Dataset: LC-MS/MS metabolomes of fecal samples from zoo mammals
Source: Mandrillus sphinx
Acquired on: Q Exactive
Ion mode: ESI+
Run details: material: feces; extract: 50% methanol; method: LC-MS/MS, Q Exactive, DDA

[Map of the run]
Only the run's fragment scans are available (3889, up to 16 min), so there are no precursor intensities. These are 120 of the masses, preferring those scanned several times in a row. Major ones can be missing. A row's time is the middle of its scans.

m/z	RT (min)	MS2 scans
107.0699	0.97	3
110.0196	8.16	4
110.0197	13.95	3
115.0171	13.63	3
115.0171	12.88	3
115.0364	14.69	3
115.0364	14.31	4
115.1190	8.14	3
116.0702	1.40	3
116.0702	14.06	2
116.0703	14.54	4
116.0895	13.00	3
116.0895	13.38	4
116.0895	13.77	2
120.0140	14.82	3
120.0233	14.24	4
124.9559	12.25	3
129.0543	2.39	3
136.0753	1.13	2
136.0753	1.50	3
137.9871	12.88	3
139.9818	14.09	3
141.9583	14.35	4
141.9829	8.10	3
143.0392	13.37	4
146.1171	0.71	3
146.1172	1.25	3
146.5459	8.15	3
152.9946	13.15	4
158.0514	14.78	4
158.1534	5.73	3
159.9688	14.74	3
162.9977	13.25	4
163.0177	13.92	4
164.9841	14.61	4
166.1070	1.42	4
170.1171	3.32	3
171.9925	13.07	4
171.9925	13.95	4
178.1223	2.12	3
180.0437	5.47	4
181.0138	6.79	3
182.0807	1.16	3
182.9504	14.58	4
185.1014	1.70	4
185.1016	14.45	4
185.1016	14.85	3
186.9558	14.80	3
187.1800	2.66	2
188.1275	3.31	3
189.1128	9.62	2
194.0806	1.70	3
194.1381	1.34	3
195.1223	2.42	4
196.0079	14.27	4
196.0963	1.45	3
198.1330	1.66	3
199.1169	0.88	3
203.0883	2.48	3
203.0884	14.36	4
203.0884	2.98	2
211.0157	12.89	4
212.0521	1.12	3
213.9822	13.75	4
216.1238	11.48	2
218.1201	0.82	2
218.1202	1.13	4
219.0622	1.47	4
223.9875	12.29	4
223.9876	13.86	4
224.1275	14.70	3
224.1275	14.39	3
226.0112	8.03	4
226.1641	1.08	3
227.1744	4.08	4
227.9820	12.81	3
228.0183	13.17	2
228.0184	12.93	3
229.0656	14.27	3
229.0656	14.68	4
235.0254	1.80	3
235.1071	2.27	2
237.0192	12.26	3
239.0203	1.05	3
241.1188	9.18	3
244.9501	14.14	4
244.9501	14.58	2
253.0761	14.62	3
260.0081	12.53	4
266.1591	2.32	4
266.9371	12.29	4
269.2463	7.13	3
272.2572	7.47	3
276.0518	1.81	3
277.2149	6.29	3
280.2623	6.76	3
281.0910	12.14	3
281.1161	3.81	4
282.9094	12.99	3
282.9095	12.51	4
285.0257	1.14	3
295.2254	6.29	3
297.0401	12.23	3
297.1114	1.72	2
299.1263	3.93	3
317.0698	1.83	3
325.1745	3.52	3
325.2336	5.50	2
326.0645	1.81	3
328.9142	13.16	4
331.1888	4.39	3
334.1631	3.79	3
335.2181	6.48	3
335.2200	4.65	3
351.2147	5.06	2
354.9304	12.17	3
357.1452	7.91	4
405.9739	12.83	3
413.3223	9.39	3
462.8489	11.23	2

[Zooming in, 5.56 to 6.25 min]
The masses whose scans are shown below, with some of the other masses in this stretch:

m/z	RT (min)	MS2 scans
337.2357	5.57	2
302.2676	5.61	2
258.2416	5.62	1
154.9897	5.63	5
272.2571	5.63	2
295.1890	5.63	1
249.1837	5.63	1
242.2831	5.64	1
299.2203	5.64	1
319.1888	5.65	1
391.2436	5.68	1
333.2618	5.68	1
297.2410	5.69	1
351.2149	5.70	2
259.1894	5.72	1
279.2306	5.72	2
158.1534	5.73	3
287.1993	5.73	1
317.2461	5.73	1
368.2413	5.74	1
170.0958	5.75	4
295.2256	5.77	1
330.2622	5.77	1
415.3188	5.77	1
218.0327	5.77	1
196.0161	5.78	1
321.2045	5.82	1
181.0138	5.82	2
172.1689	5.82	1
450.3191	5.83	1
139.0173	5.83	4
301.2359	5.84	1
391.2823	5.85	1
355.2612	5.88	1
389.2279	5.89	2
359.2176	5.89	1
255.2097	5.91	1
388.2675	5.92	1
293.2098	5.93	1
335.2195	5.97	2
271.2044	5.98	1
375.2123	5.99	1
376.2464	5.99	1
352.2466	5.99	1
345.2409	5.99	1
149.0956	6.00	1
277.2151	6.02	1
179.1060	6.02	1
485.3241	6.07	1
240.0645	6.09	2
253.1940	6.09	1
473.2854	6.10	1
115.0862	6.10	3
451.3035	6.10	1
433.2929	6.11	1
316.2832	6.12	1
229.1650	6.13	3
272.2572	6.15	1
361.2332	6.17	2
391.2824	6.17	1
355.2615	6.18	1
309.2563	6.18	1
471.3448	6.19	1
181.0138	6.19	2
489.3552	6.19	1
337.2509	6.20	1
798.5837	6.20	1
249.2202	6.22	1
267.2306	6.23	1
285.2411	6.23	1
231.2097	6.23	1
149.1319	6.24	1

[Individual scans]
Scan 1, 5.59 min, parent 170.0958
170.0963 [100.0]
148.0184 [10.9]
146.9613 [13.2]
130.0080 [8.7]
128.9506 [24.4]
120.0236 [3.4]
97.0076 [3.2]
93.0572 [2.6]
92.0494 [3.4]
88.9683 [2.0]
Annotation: Ion formula probably C12H12N+.

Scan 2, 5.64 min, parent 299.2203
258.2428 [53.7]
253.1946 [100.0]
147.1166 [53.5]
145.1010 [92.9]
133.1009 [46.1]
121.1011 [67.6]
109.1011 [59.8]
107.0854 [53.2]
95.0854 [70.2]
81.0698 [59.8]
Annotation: Ion formula probably C17H31O4+.
Peaks:
- 81.0698 = C6H9+
- 95.0854 = C7H11+
- 107.0854 = C8H11+
- 109.1011 = C8H13+
- 121.1011 = C9H13+
- 133.1009 = C10H13+
- 145.1010 = C11H13+
- 147.1166 = C11H15+

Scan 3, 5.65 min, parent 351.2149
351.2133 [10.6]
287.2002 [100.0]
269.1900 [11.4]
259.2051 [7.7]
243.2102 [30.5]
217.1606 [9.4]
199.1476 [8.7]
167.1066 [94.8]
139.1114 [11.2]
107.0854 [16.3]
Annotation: Composition C20H31O5+; not identified further.
Peaks:
- 107.0854 = C8H11+
- 139.1114 = C9H15O+
- 167.1066 = C10H15O2+
- 199.1476 = C15H19+
- 243.2102 = C18H27+
- 259.2051 = C18H27O+ loss of C2H4O4
- 269.1900 = C19H25O+
- 287.2002 = C19H27O2+ loss of CH2O2 + H2O
- 351.2133 = precursor

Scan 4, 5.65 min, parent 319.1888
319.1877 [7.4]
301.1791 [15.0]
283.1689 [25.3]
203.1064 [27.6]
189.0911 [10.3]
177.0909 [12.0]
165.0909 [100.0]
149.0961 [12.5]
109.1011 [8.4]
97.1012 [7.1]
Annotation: Composition C19H27O4+; not identified further.
Peaks:
- 97.1012 = C7H13+
- 109.1011 = C8H13+
- 149.0961 = C10H13O+
- 165.0909 = C10H13O2+
- 177.0909 = C11H13O2+
- 189.0911 = C12H13O2+
- 203.1064 = C13H15O2+
- 283.1689 = C19H23O2+ loss of 2 H2O
- 301.1791 = C19H25O3+ loss of H2O
- 319.1877 = precursor

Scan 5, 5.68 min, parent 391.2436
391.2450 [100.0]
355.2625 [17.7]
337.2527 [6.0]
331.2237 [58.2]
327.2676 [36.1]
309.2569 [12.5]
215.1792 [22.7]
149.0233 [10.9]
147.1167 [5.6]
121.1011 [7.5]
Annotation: Ion formula probably C21H36NaO5+.
Peaks:
- 121.1011 = C9H13+
- 147.1167 = C11H15+
- 149.0233 = C8H5O3+
- 215.1792 = C16H23+
- 331.2237 = C19H32NaO3+ loss of C2H4O2
- 391.2450 = precursor

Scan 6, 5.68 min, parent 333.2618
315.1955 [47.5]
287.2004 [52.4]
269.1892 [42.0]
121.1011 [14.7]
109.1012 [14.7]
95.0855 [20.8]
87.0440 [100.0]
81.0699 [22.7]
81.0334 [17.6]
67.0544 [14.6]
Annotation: Ion formula probably C18H37O5+. A better scan would help confirm this.
Peaks:
- 67.0544 = C5H7+
- 81.0334 = C5H5O+
- 81.0699 = C6H9+
- 87.0440 = C4H7O2+
- 95.0855 = C7H11+
- 109.1012 = C8H13+
- 121.1011 = C9H13+

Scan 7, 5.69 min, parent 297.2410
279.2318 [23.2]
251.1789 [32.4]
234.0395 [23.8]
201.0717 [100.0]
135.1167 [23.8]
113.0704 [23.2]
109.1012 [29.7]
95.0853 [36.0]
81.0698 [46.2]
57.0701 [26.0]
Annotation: Composition C18H33O3+; not identified further. A better scan would help confirm this.
Peaks:
- 57.0701 = C4H9+
- 81.0698 = C6H9+
- 95.0853 = C7H11+
- 109.1012 = C8H13+
- 135.1167 = C10H15+
- 279.2318 = C18H31O2+ loss of H2O

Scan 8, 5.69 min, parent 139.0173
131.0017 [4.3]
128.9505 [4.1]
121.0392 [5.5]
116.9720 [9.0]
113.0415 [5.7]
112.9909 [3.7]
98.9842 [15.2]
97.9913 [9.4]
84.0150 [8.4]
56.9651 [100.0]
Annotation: Probably not a sample metabolite as such: calcium adduct ion, CaC4H7N2O+.

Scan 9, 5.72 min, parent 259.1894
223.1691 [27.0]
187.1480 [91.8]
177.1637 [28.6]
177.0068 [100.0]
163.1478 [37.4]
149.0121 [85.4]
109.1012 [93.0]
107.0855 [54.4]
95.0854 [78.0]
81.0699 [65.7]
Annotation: Ion C14H27O4+, likely [M+H]+ of C14H26O4; structure open.
Peaks:
- 81.0699 = C6H9+
- 95.0854 = C7H11+
- 107.0855 = C8H11+
- 109.1012 = C8H13+
- 163.1478 = C12H19+
- 177.1637 = C13H21+
- 187.1480 = C14H19+
- 223.1691 = C14H23O2+ loss of 2 H2O

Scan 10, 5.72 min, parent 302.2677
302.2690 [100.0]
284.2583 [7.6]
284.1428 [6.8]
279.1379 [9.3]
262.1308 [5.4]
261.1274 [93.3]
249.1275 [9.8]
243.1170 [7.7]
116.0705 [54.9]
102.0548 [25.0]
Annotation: Composition C17H36NO3+; not identified further.

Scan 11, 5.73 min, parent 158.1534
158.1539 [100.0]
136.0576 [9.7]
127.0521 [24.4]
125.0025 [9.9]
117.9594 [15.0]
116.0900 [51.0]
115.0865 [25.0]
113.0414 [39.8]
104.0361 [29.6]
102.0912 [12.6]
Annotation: Ion formula probably C9H20NO+. Some main peaks are unassigned, so the spectrum may be mixed.

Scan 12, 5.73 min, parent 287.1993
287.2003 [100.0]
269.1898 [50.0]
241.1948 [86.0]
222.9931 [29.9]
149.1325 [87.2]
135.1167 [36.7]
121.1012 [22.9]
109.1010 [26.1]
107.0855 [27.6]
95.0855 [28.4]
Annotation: Composition C19H27O2+; not identified further.
Peaks:
- 95.0855 = C7H11+
- 107.0855 = C8H11+
- 109.1010 = C8H13+
- 121.1012 = C9H13+
- 135.1167 = C10H15+
- 149.1325 = C11H17+
- 241.1948 = C18H25+ loss of CH2O2
- 269.1898 = C19H25O+ loss of H2O
- 287.2003 = precursor

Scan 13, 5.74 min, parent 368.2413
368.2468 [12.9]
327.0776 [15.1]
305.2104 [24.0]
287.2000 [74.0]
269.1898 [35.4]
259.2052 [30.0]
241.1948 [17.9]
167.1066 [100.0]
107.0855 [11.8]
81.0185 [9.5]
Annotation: Ion C20H34NO5+, likely [M+NH4]+ of C20H30O5; structure open.
Peaks:
- 107.0855 = C8H11+
- 167.1066 = C10H15O2+
- 241.1948 = C18H25+
- 259.2052 = C18H27O+
- 269.1898 = C19H25O+
- 287.2000 = C19H27O2+
- 305.2104 = C19H29O3+ loss of CH5NO2
- 368.2468 = precursor

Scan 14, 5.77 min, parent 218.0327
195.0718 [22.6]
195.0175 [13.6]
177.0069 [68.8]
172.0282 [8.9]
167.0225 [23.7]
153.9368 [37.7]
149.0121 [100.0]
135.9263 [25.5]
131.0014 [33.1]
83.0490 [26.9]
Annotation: Likely metal adduct ion. A better scan would help confirm this.

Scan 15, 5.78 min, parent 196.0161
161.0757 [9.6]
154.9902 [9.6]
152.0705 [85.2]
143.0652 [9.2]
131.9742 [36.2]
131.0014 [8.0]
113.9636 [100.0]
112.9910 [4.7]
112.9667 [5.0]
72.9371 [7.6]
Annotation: Probably not a sample metabolite as such: iron adduct ion, FeC6H10N3O+.

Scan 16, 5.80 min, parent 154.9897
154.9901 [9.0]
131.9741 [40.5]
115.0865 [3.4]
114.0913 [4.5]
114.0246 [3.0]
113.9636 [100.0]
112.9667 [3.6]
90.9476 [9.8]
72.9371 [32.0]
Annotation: Likely inorganic or metal-containing ion.

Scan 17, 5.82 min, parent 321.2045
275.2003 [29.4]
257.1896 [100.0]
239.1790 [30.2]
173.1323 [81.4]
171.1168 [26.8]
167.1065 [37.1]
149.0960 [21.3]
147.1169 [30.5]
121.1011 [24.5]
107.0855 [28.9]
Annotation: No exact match. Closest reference: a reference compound, C=CC1(C)CC(O)C2(CCC3C(C)(C(=O)O)CCCC3(C)C2=O)C1 ([M+H]+ 335.2217), shifted by -14.0157 (-CH2). So [M+H]+ of C19H28O4. The scaffold is a hypothesis.
Peaks:
- 107.0855 = C8H11+
- 121.1011 = C9H13+
- 147.1169 = C11H15+
- 149.0960 = C10H13O+
- 167.1065 = C10H15O2+
- 171.1168 = C13H15+
- 173.1323 = C13H17+
- 239.1790 = C18H23+
- 257.1896 = C18H25O+ loss of CH2O2 + H2O
- 275.2003 = C18H27O2+ loss of CH2O2

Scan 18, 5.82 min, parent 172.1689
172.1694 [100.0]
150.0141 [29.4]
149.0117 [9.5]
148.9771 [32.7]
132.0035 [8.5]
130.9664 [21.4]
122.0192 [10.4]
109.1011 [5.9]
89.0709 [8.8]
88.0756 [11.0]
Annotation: Ion C10H22NO+, likely [M+H]+ of C10H21NO; structure open.

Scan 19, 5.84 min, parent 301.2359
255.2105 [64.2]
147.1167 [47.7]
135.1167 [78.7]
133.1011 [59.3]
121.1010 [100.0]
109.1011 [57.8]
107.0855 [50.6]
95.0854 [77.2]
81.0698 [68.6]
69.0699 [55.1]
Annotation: Ion C17H33O4+, likely [M+H]+ of C17H32O4; structure open.
Peaks:
- 69.0699 = C5H9+
- 81.0698 = C6H9+
- 95.0854 = C7H11+
- 107.0855 = C8H11+
- 109.1011 = C8H13+
- 121.1010 = C9H13+
- 133.1011 = C10H13+
- 135.1167 = C10H15+
- 147.1167 = C11H15+

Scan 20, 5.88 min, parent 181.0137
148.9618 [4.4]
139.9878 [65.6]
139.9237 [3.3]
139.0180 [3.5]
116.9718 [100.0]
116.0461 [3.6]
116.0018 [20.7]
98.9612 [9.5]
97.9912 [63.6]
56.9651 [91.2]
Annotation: Likely inorganic or metal-containing ion.

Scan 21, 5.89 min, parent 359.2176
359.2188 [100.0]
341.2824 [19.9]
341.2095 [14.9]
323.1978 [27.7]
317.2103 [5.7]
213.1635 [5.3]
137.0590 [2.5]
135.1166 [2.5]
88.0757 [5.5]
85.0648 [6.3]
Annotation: Ion C20H32NaO4+, likely [M+Na]+ of C20H32O4; structure open.
Structure candidates for C20H32O4 [M+Na]+, most likely first:
- PGB1, CCCCCC(O)C=CC1=C(CCCCCCC(=O)O)C(=O)CC1, p=0.18
- CC12CCC(O)CC1CCC1C2CC(O)C2(C)C(C(=O)O)CCC12, p=0.06
- CC1(C(=O)O)CCCC2(C)C3CCC4CC3(CCC12)CC4(O)CO, p=0.05
- not listed, p=0.71
Peaks:
- 85.0648 = C5H9O+
- 135.1166 = C10H15+
- 137.0590 = C8H9O2+
- 213.1635 = C16H21+
- 317.2103 = C20H29O3+
- 341.2095 = C20H30NaO3+ loss of H2O
- 359.2188 = precursor

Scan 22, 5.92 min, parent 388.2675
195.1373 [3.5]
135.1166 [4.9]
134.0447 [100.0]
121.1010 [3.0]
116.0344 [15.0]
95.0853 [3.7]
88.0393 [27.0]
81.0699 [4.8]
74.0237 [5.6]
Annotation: Ion C20H38NO6+, likely [M+H]+ of C20H37NO6; structure open. Likely class: Carboxylic acids and derivatives.
Peaks:
- 74.0237 = C2H4NO2+
- 81.0699 = C6H9+
- 88.0393 = C3H6NO2+
- 116.0344 = C4H6NO3+
- 134.0447 = C4H8NO4+
- 135.1166 = C10H15+

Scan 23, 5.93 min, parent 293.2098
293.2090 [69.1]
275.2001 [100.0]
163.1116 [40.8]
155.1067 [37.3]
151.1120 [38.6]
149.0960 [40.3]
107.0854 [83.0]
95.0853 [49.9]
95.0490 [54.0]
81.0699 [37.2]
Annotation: C18H32O5, seen as [M+H-2H2O]+: FA 18:2;O3.
Peaks:
- 81.0699 = C6H9+
- 95.0490 = C6H7O+
- 95.0853 = C7H11+
- 107.0854 = C8H11+
- 149.0960 = C10H13O+
- 151.1120 = C10H15O+
- 163.1116 = C11H15O+
- 275.2001 = C18H27O2+ loss of H2O
- 293.2090 = precursor

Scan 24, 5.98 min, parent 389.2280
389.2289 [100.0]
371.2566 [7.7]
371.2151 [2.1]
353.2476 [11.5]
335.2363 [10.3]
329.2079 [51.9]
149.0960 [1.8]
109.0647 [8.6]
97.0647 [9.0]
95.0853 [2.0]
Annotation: Ion C21H34NaO5+, likely [M+Na]+ of C21H34O5; structure open.
Peaks:
- 97.0647 = C6H9O+
- 109.0647 = C7H9O+
- 329.2079 = C19H30NaO3+ loss of C2H4O2
- 389.2289 = precursor

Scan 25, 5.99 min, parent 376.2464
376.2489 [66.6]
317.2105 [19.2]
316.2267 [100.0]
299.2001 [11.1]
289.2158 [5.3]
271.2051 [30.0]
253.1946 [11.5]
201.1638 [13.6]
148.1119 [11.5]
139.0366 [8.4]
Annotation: Ion C22H34NO4+, likely [M+H]+ of C22H33NO4; structure open.
Structure candidates for C22H33NO4 [M+H]+, most likely first:
- CC(=O)ON=C1CC23CCC4C(C)(C(=O)O)CCCC4(C)C2CCC1(C)C3 (in silico), p=0.20
- not listed, p=0.80
Peaks:
- 148.1119 = C10H14N+
- 201.1638 = C15H21+
- 253.1946 = C19H25+
- 271.2051 = C19H27O+
- 289.2158 = C19H29O2+ loss of C3H5NO2
- 299.2001 = C20H27O2+ loss of C2H7NO2
- 316.2267 = C20H30NO2+ loss of C2H4O2
- 317.2105 = C20H29O3+ loss of C2H5NO
- 376.2489 = precursor

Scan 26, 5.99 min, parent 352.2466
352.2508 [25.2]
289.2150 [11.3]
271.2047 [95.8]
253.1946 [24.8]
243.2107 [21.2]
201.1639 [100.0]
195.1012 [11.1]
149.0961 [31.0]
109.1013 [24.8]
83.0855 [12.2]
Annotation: Composition C20H34NO4+; not identified further.
Peaks:
- 83.0855 = C6H11+
- 109.1013 = C8H13+
- 149.0961 = C10H13O+
- 195.1012 = C11H15O3+
- 201.1639 = C15H21+
- 243.2107 = C18H27+
- 253.1946 = C19H25+
- 271.2047 = C19H27O+
- 289.2150 = C19H29O2+ loss of CH5NO2
- 352.2508 = precursor

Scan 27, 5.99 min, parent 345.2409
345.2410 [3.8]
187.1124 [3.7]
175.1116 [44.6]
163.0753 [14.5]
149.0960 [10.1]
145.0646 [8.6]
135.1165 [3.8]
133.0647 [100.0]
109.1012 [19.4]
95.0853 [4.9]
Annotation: Composition C22H33O3+; not identified further.
Peaks:
- 95.0853 = C7H11+
- 109.1012 = C8H13+
- 133.0647 = C9H9O+
- 145.0646 = C10H9O+
- 149.0960 = C10H13O+
- 163.0753 = C10H11O2+
- 175.1116 = C12H15O+
- 345.2410 = precursor

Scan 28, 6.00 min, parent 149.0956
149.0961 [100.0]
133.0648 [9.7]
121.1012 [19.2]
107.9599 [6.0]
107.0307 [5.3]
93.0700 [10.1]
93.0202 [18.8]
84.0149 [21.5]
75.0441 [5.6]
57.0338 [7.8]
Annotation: Composition C10H13O+; not identified further.

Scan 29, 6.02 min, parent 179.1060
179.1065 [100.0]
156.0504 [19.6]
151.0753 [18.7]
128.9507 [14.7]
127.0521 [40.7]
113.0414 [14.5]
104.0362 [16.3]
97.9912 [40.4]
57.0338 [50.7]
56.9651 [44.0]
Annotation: Ion formula probably C11H15O2+. This spectrum alone may not be enough to confirm it. Some main peaks are unassigned, so the spectrum may be mixed.

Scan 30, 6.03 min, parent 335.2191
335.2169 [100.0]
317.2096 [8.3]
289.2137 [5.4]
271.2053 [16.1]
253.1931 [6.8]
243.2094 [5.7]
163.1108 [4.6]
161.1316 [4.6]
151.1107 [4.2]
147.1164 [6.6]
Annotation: Losses from the precursor: H2O to 317.2096, CH2O2 to 289.2137, CH2O2 + H2O to 271.2053.

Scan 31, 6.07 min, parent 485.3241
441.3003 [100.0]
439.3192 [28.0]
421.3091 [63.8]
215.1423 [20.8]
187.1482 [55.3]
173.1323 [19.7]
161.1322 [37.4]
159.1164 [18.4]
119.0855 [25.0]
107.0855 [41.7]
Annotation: Composition C30H45O5+; not identified further.
Peaks:
- 107.0855 = C8H11+
- 119.0855 = C9H11+
- 159.1164 = C12H15+
- 161.1322 = C12H17+
- 173.1323 = C13H17+
- 187.1482 = C14H19+
- 215.1423 = C15H19O+
- 421.3091 = C29H41O2+ loss of CH2O2 + H2O
- 439.3192 = C29H43O3+ loss of CH2O2
- 441.3003 = C28H41O4+ loss of C2H4O

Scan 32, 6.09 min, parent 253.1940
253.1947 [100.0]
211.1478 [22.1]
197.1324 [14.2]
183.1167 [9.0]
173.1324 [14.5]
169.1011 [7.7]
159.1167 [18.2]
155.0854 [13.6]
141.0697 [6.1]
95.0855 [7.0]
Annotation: Composition C19H25+; not identified further.
Peaks:
- 95.0855 = C7H11+
- 141.0697 = C11H9+
- 155.0854 = C12H11+ loss of C7H14
- 159.1167 = C12H15+ loss of C7H10
- 169.1011 = C13H13+ loss of C6H12
- 173.1324 = C13H17+ loss of C6H8
- 183.1167 = C14H15+ loss of C5H10
- 197.1324 = C15H17+ loss of C4H8
- 211.1478 = C16H19+ loss of C3H6
- 253.1947 = precursor

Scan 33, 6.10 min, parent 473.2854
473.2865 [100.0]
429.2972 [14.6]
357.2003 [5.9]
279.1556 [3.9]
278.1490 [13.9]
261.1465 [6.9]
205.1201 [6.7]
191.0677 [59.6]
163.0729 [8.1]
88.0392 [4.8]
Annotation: Composition C26H42NaO6+; not identified further. This ion alone may not settle the call.
Peaks:
- 163.0729 = C8H12NaO2+
- 191.0677 = C9H12NaO3+
- 205.1201 = C11H18NaO2+
- 261.1465 = C14H22NaO3+
- 279.1556 = C14H24NaO4+
- 429.2972 = C25H42NaO4+ loss of CO2
- 473.2865 = precursor

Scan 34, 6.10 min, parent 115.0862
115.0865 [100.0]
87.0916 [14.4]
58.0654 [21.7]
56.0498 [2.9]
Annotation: [M+H]+ of C5H10N2O; best candidate, uncertain: 1,3-Dimethyl-2-imidazolidinone, CN1CCN(C)C1=O.
Structure candidates for C5H10N2O [M+H]+, most likely first:
- 1,3-Dimethyl-2-imidazolidinone, CN1CCN(C)C1=O, p=0.68
- 1-methylpiperazin-2-one, CN1CCNCC1=O, p=0.07
- not listed, p=0.25
Peaks:
- 56.0498 = C3H6N+ loss of C2H5NO
- 58.0654 = C3H8N+ loss of C2H3NO
- 87.0916 = C4H11N2+ loss of CO
- 115.0865 = precursor

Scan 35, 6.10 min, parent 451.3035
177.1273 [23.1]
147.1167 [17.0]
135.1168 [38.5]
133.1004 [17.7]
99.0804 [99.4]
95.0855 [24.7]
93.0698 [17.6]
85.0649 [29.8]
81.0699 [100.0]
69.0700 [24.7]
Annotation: Composition C26H43O6+; not identified further.
Peaks:
- 69.0700 = C5H9+
- 81.0699 = C6H9+
- 85.0649 = C5H9O+
- 93.0698 = C7H9+
- 95.0855 = C7H11+
- 99.0804 = C6H11O+
- 133.1004 = C10H13+
- 135.1168 = C10H15+
- 147.1167 = C11H15+
- 177.1273 = C12H17O+

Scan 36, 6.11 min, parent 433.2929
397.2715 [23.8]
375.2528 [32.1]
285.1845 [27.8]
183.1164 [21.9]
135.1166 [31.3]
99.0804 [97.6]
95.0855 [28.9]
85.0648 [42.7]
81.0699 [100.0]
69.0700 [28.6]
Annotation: Composition C26H41O5+; not identified further.
Peaks:
- 69.0700 = C5H9+
- 81.0699 = C6H9+
- 85.0648 = C5H9O+
- 95.0855 = C7H11+
- 99.0804 = C6H11O+
- 135.1166 = C10H15+
- 183.1164 = C14H15+
- 285.1845 = C19H25O2+
- 375.2528 = C23H35O4+ loss of C3H6O

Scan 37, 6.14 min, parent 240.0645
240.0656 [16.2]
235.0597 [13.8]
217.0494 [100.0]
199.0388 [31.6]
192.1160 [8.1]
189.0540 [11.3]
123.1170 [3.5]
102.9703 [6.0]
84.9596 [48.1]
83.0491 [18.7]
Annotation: Probably not a sample metabolite as such: calcium adduct ion, CaC8H14N3O3+.

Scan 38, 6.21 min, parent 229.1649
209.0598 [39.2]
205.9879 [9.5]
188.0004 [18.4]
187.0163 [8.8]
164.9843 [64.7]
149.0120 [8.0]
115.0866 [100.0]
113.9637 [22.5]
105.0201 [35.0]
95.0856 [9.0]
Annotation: Composition C10H21N4O2+; not identified further. A better scan would help confirm this.

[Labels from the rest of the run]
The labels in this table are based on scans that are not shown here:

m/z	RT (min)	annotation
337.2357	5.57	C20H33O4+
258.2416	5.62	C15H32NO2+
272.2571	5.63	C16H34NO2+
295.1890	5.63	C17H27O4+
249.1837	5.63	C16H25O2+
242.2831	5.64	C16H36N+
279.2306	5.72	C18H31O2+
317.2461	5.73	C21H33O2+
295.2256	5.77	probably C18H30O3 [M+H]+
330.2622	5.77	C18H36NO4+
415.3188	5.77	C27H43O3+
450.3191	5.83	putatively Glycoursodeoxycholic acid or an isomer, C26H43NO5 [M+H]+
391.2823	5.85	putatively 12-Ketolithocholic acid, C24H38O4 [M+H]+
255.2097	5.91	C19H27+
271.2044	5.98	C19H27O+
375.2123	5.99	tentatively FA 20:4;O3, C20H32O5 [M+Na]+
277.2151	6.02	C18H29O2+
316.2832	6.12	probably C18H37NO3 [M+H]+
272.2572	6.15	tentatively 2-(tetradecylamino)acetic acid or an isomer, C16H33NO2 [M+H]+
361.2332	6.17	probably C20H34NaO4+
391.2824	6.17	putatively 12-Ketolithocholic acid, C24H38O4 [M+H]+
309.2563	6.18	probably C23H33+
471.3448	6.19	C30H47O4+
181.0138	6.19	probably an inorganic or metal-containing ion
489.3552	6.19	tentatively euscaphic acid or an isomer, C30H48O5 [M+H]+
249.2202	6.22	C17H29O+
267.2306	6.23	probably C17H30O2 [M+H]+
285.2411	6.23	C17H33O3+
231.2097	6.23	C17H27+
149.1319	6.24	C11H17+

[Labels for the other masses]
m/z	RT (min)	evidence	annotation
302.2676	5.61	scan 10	probably C17H36NO3+
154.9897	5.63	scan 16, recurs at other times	probably an inorganic or metal-containing ion (perhaps background, or a peak's tail)
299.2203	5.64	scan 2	tentatively C17H31O4+
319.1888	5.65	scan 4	C19H27O4+
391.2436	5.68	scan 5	tentatively C21H36NaO5+
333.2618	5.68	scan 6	tentatively C18H37O5+
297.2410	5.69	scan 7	probably C18H33O3+
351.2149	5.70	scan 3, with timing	probably [M+H]+ of the molecule that gives 368.2413 (C20H30O5)
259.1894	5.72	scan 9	probably C14H26O4 [M+H]+
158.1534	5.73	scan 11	tentatively C9H20NO+ (the spectrum may be mixed)
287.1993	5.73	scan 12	C19H27O2+
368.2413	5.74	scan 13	probably C20H30O5 [M+NH4]+
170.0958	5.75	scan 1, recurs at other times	tentatively C12H12N+ (perhaps background, or a peak's tail)
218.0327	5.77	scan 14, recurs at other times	probably a metal adduct ion (perhaps background, or a peak's tail)
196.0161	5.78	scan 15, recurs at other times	probably an iron adduct ion (perhaps background, or a peak's tail)
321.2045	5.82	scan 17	probably C19H28O4 [M+H]+
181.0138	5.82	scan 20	probably an inorganic or metal-containing ion
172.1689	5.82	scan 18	probably C10H21NO [M+H]+
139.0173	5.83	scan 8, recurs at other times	probably a calcium adduct ion (perhaps background, or a peak's tail)
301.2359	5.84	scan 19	probably C17H32O4 [M+H]+
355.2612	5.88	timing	probably [M+H-2H2O]+ of the molecule that gives 391.2823 (putatively 12-Ketolithocholic acid)
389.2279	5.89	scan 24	probably C21H34O5 [M+Na]+
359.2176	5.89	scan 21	probably C20H32O4 [M+Na]+
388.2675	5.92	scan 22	probably C20H37NO6 [M+H]+
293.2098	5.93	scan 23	putatively FA 18:2;O3, C18H32O5 [M+H-2H2O]+
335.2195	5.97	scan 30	unassigned
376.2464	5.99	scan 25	probably C22H33NO4 [M+H]+
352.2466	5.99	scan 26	C20H34NO4+
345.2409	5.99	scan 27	C22H33O3+
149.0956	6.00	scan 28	probably C10H13O+
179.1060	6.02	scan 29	tentatively C11H15O2+ (the spectrum may be mixed)
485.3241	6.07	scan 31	C30H45O5+
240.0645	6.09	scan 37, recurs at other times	probably a calcium adduct ion (perhaps background, or a peak's tail)
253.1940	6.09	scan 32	C19H25+
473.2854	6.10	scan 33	probably C26H42NaO6+
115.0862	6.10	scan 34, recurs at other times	tentatively 1,3-Dimethyl-2-imidazolidinone, C5H10N2O [M+H]+ (perhaps background, or a peak's tail)
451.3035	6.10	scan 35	C26H43O6+
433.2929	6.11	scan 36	C26H41O5+
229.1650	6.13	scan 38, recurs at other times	probably C10H21N4O2+ (perhaps background, or a peak's tail)
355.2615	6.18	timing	probably [M+H-2H2O]+ of the molecule that gives 391.2824 (putatively 12-Ketolithocholic acid)
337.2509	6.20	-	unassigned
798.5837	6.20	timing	probably [2M+NH4]+ of the molecule that gives 391.2824 (putatively 12-Ketolithocholic acid)

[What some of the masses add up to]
- At 5.74 min, 2 masses probably come from one molecule, C20H30O5: 368.2413 [M+NH4]+ and 351.2149 [M+H]+.
- At 5.85 min, 2 masses probably come from one molecule, putatively 12-Ketolithocholic acid (C24H38O4): 391.2823 [M+H]+ and 355.2612 [M+H-2H2O]+.
- At 6.17 min, 3 masses probably come from one molecule, putatively 12-Ketolithocholic acid (C24H38O4): 391.2824 [M+H]+, 355.2615 [M+H-2H2O]+ and 798.5837 [2M+NH4]+.